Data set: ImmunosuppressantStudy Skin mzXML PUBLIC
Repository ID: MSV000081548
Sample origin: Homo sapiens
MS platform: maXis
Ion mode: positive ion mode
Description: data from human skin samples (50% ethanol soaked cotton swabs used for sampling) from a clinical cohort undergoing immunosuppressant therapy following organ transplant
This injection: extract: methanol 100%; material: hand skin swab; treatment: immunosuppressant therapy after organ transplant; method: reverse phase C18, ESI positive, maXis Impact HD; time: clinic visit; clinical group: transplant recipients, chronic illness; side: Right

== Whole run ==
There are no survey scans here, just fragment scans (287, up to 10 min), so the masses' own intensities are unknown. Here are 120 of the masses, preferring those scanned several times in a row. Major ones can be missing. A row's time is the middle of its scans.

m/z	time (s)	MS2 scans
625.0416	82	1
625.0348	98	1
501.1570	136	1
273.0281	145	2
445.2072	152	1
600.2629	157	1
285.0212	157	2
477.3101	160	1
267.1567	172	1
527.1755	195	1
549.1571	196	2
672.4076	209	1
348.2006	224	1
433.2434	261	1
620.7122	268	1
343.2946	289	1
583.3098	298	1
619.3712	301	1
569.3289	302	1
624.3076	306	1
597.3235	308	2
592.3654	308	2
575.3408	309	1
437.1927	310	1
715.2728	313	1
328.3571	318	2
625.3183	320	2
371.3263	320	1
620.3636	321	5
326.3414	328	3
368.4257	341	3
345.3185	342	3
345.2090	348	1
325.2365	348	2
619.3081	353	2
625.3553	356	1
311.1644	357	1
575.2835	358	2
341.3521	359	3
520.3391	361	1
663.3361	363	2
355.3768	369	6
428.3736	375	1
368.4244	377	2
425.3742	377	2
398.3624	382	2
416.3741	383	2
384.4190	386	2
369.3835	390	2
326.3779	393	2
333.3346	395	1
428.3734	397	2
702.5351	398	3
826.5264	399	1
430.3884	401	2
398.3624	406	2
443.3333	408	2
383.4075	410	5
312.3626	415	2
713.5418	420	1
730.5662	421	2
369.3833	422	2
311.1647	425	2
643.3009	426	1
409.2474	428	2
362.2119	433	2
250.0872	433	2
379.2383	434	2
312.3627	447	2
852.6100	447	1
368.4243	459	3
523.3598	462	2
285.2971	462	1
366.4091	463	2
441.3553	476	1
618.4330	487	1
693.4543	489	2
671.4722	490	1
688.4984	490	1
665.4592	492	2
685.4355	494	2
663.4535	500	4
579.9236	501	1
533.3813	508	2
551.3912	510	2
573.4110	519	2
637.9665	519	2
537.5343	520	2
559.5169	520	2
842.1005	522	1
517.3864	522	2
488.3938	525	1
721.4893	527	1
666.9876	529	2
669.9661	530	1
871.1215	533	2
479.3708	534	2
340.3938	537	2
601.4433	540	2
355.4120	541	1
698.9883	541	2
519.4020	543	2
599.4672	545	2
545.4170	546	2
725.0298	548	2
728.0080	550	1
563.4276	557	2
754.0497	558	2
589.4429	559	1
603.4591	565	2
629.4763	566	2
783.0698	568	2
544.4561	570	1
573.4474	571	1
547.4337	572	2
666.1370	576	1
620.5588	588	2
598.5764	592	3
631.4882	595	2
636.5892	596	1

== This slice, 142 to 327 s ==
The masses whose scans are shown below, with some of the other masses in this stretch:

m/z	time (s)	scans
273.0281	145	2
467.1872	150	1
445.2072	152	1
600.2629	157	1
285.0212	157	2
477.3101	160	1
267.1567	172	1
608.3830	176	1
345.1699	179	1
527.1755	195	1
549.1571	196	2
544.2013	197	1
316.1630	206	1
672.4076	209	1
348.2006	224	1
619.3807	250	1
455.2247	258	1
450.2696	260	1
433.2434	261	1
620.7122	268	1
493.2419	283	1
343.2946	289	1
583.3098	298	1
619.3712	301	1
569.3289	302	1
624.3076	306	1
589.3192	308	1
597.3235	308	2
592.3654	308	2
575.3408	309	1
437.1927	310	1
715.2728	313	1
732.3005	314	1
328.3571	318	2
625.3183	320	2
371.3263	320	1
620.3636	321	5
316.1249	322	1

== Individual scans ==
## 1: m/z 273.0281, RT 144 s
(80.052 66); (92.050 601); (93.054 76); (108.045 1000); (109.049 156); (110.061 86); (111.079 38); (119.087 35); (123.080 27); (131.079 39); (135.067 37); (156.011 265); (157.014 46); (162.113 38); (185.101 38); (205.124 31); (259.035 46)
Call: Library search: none. Ranked ion formulas (unconfirmed): C8H9N4O5S+, score 0.20. Fragments with one fitting formula: 108.045 C6H6NO+, 92.050 C6H6N+.

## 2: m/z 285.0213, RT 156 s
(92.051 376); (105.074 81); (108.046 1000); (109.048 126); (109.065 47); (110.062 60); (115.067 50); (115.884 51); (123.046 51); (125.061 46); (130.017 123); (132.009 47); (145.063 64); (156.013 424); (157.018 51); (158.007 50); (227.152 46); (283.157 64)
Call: [M+H]+ of C10H9ClN4O2S, probably Sulfachloropyridazine, Nc1ccc(S(=O)(=O)Nc2ccc(Cl)nn2)cc1.

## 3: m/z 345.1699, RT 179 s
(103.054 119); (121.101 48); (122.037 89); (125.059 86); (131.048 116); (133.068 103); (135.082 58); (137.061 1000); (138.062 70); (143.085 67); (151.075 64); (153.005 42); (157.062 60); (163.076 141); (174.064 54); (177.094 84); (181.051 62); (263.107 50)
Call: Composition C20H25O5+; not identified further. A better scan would help confirm this.

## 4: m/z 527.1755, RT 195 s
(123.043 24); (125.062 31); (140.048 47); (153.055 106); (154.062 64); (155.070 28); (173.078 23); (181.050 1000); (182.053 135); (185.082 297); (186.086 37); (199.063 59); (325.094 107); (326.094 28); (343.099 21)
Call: Tentatively COc1cc(C(=O)OCC2OC(Oc3cc(OC)c(OC)c(OC)c3)C(O)C(O)C2O)cc(OC)c1O or a related isomer (C24H30O13, [M+H]+). (p = 0.53). Likely class: Tannins.
Chance of each structure for C24H30O13 [M+H]+: COc1cc(C(=O)OCC2OC(Oc3cc(OC)c(OC)c(OC)c3)C(O)C(O)C2O)cc(OC)c1O, p=12% | COc1cc(OC)c(OC2OC(COC(=O)c3cc(OC)c(O)c(OC)c3)C(O)C(O)C2O)c(OC)c1 (in silico), p=4% | other, p=84%
Peaks: 153.055 C8H9O3+ | 181.050 C9H9O4+ | 185.082 C9H13O4+

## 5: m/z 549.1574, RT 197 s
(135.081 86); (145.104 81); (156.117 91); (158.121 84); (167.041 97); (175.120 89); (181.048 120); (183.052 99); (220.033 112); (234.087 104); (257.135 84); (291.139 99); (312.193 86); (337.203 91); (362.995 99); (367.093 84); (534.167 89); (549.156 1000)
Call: Comes out with scan 4, and together they fit one molecule, C24H30O13, as [M+H]+ there and [M+Na]+ here. The ion is then C24H30NaO13+.

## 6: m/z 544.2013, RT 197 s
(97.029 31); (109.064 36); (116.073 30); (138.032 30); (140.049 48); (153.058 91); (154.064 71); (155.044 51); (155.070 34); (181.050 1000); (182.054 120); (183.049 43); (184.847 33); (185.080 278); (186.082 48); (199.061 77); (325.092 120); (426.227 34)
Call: Elutes with scan 4, and together they fit one molecule, C24H30O13, as [M+H]+ there and [M+NH4]+ here. Tentatively COc1cc(C(=O)OCC2OC(Oc3cc(OC)c(OC)c(OC)c3)C(O)C(O)C2O)cc(OC)c1O or a related isomer (C24H30O13, [M+NH4]+). (p = 0.52). Likely class: Tannins.
Chance of each structure for C24H30O13 [M+NH4]+: COc1cc(C(=O)OCC2OC(Oc3cc(OC)c(OC)c(OC)c3)C(O)C(O)C2O)cc(OC)c1O, p=38% | other, p=62%
Peaks: 181.050 C9H9O4+ | 183.049 C5H11O7+ | 185.080 C9H13O4+ | 199.061 C9H11O5+ | 325.092 C15H17O8+

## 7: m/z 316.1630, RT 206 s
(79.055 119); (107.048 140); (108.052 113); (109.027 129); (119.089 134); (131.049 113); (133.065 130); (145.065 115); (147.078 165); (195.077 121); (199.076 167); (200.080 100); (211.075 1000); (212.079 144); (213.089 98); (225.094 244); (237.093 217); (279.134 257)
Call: Likely metal adduct ion. (p = 0.58)

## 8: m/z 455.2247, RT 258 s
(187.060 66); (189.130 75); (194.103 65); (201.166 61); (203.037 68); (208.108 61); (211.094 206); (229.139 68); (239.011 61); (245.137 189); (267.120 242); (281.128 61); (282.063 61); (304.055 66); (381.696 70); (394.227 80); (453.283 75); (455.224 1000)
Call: Best ion formula, uncertain: C21H36NaO9+. A better scan would help confirm this.

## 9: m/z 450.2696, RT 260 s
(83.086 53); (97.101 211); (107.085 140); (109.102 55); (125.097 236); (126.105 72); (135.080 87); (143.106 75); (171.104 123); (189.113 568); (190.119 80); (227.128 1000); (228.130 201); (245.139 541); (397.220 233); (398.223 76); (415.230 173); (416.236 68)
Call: Best ion formula, uncertain: C21H40NO9+.
Peaks: 83.086 C6H11+ | 97.101 C7H13+ | 107.085 C8H11+ | 135.080 C9H11O+ | 143.106 C8H15O2+ | 171.104 C12H13N+• | 189.113 C9H17O4+ | 227.128 C12H19O4+ | 245.139 C12H21O5+ | 415.230 C21H35O8+ (H2O + NH3 lost)

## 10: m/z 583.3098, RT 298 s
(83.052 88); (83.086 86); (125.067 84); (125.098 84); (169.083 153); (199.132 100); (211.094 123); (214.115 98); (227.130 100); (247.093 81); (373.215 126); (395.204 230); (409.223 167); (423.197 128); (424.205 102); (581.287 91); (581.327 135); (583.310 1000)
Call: Composition C28H48NaO11+; not identified further. A better scan would help confirm this.

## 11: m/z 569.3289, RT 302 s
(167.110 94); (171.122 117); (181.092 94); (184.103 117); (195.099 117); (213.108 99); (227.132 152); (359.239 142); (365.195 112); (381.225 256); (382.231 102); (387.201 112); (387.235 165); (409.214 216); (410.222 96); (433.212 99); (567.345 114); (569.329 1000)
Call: Composition C28H50NaO10+; not identified further. This ion alone may not settle the call.

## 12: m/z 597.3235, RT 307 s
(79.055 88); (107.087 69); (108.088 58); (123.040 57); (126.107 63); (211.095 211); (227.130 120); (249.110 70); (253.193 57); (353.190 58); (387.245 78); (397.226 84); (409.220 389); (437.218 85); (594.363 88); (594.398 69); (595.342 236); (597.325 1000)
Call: Composition C29H50NaO11+; not identified further. A better scan would help confirm this.

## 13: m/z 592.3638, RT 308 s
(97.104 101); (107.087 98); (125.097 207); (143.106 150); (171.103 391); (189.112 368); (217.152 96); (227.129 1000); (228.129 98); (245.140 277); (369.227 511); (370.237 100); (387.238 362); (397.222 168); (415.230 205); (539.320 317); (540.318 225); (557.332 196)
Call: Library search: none. No formula scored well. Fragments with one fitting formula: 125.097 C8H13O+.

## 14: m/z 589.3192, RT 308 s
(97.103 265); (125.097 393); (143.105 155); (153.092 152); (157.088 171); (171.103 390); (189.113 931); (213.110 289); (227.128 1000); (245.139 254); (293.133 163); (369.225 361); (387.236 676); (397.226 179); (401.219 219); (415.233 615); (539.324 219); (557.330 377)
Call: Best ion formula, uncertain: C29H49O12+.
Peaks: 125.097 C8H13O+ | 189.113 C9H17O4+ | 227.128 C12H19O4+ | 245.139 C12H21O5+ | 293.133 C23H17+ | 369.225 C20H33O6+ | 387.236 C20H35O7+ | 401.219 C20H33O8+ (C9H16O4 lost) | 415.233 C21H35O8+ (C8H14O4 lost)

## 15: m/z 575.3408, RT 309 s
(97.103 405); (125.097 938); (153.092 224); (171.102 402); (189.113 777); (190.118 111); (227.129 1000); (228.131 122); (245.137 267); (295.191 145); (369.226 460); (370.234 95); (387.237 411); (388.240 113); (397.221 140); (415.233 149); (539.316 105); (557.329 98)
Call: Best ion formula, uncertain: C29H51O11+.
Peaks: 125.097 C8H13O+ | 153.092 C9H13O2+ | 171.102 C9H15O3+ | 189.113 C9H17O4+ | 227.129 C12H19O4+ | 245.137 C12H21O5+ | 295.191 C17H27O4+ | 369.226 C20H33O6+ | 387.237 C20H35O7+ (C9H16O4 lost) | 397.221 C21H33O7+ (C8H18O4 lost) | 415.233 C21H35O8+ (C8H16O3 lost) | 557.329 C29H49O10+ (H2O lost)

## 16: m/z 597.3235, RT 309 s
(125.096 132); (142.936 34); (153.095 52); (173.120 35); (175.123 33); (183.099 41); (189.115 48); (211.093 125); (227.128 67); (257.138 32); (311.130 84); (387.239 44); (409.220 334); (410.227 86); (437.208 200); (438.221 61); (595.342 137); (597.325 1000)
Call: Best ion formula, uncertain: C29H50NaO11+.
Peaks: 125.096 C8H13O+ | 183.099 C8H16NaO3+ | 211.093 C9H16NaO4+ | 227.128 C12H19O4+ | 387.239 C20H35O7+ | 438.221 C21H35NaO8+• | 597.325 C29H50NaO11+ (precursor)

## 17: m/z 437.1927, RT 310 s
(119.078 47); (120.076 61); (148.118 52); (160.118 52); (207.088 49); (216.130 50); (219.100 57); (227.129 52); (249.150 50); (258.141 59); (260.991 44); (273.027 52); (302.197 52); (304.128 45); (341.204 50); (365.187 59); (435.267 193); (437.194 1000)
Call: Best ion formula, uncertain: C24H30NaO6+. A better scan would help confirm this.

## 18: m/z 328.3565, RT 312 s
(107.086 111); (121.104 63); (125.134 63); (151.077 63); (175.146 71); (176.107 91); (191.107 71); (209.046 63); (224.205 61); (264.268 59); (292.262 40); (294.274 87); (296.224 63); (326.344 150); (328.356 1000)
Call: Best ion formula, uncertain: C21H46NO+. A better scan would help confirm this.

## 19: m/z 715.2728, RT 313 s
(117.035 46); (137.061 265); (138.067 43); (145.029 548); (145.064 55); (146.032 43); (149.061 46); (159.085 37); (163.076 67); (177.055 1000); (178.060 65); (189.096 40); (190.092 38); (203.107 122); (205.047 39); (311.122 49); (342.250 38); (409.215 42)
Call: Likely formula C40H42O12 ([M+H]+, ion C40H43O12+). (p = 0.83). Likely class: Dibenzylbutane lignans.
Peaks: 145.029 C9H5O2+ | 145.064 C10H9O+ | 149.061 C9H9O2+ | 163.076 C10H11O2+ | 177.055 C10H9O3+ | 203.107 C13H15O2+ | 409.215 C29H29O2+

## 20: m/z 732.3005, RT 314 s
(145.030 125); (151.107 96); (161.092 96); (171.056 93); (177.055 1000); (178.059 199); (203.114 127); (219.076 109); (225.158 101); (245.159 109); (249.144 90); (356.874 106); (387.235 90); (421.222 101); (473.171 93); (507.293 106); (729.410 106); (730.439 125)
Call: Comes out with scan 19, and the two masses fit one molecule, C40H42O12, as [M+H]+ there and [M+NH4]+ here. The ion is then C40H46NO12+.

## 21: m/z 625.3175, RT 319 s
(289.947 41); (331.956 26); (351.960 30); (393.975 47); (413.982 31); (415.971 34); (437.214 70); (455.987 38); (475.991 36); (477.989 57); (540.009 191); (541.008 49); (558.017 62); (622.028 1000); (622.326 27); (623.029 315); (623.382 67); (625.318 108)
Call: Best ion formula, uncertain: C30H50NaO12+. This ion alone may not settle the call. Much of the strong signal is not assigned to this ion.

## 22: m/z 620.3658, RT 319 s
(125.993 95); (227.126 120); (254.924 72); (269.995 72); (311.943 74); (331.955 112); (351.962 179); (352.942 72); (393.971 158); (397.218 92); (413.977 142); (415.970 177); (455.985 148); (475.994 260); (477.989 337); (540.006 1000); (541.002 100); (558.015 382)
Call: Composition C30H54NO12+; not identified further. A better scan would help confirm this. Much of the strong signal is not assigned to this ion.

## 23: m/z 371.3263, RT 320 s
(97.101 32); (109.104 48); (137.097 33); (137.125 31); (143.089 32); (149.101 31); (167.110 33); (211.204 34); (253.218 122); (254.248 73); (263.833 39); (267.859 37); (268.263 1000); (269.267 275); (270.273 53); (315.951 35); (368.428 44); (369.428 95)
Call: Composition C21H43N2O3+; not identified further. A better scan would help confirm this. (p = 0.91).
Peaks: 254.248 C16H32NO+ (C5H11NO2 lost) | 268.263 C17H34NO+ (C4H9NO2 lost)

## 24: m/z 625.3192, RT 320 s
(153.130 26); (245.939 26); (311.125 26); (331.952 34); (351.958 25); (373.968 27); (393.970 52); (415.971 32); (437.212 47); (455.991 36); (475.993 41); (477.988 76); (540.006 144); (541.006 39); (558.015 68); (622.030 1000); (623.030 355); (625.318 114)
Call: Best ion formula, uncertain: C30H50NaO12+. A better scan would help confirm this. Much of the strong signal is not assigned to this ion.

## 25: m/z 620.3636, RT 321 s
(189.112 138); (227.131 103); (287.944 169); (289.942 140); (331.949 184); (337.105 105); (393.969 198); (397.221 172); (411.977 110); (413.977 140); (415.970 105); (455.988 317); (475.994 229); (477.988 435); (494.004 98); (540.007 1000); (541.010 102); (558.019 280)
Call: Composition C30H54NO12+; not identified further. A better scan would help confirm this. Much of the strong signal is not assigned to this ion.

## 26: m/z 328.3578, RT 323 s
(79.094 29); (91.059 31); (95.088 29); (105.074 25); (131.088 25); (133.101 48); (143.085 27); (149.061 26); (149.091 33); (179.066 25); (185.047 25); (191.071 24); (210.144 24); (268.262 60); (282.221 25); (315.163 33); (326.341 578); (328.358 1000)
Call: Best ion formula, uncertain: C21H46NO+.

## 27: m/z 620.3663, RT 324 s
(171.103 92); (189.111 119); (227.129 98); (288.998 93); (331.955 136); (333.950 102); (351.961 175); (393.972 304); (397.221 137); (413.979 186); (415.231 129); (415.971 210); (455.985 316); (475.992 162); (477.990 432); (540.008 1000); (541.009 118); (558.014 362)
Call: Composition C30H54NO12+; not identified further. A better scan would help confirm this. Much of the strong signal is not assigned to this ion.

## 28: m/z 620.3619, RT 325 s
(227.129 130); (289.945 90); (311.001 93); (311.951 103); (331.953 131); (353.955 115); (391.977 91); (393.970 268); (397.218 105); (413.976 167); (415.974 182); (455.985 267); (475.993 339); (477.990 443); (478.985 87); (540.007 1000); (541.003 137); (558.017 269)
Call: Composition C30H54NO12+; not identified further. A better scan would help confirm this. Much of the strong signal is not assigned to this ion.

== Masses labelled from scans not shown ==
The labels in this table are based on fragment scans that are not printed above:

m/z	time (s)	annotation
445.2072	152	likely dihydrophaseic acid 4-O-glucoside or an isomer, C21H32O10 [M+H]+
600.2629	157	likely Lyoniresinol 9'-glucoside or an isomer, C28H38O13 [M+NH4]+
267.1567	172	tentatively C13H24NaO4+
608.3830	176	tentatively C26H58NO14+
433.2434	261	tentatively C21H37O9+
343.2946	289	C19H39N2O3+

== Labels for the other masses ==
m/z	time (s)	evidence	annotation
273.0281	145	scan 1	not assigned
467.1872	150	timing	probably [M+Na]+ of the molecule that gives 445.2072 (likely dihydrophaseic acid 4-O-glucoside or an isomer)
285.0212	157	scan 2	likely Sulfachloropyridazine, C10H9ClN4O2S [M+H]+, often an added standard
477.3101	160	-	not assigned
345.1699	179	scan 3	probably C20H25O5+
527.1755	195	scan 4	tentatively COc1cc(C(=O)OCC2OC(Oc3cc(OC)c(OC)c(OC)c3)C(O)C(O)C2O)cc(OC)c1O or an isomer, C24H30O13 [M+H]+
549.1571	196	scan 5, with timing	probably [M+Na]+ of the molecule that gives 527.1755 (C24H30O13)
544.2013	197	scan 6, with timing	probably [M+NH4]+ of the molecule that gives 527.1755 (C24H30O13)
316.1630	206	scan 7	probably a metal adduct ion
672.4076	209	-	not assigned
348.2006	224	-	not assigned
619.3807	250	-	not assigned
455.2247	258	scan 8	tentatively C21H36NaO9+
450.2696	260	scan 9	tentatively C21H40NO9+
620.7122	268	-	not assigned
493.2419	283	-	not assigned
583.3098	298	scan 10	probably C28H48NaO11+
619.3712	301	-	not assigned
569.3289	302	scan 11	probably C28H50NaO10+
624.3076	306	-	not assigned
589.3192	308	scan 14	tentatively C29H49O12+
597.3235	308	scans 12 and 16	probably C29H50NaO11+
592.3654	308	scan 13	not assigned
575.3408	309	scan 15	tentatively C29H51O11+
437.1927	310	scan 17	tentatively C24H30NaO6+
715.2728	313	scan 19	probably C40H42O12 [M+H]+
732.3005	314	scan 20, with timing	probably [M+NH4]+ of the molecule that gives 715.2728 (C40H42O12)
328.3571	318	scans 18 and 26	tentatively C21H46NO+
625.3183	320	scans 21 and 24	tentatively C30H50NaO12+ (the spectrum may be mixed)
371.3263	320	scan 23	probably C21H43N2O3+
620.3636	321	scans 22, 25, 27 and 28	probably C30H54NO12+ (the spectrum may be mixed)
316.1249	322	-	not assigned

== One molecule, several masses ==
- At 152 s, 2 masses probably come from one molecule, likely dihydrophaseic acid 4-O-glucoside or an isomer (C21H32O10): 445.2072 [M+H]+ and 467.1872 [M+Na]+.
- At 195 s, 3 masses probably come from one molecule, tentatively COc1cc(C(=O)OCC2OC(Oc3cc(OC)c(OC)c(OC)c3)C(O)C(O)C2O)cc(OC)c1O or an isomer (C24H30O13): 527.1755 [M+H]+, 549.1571 [M+Na]+ and 544.2013 [M+NH4]+.
- At 313 s, 2 masses probably come from one molecule, C40H42O12: 715.2728 [M+H]+ and 732.3005 [M+NH4]+.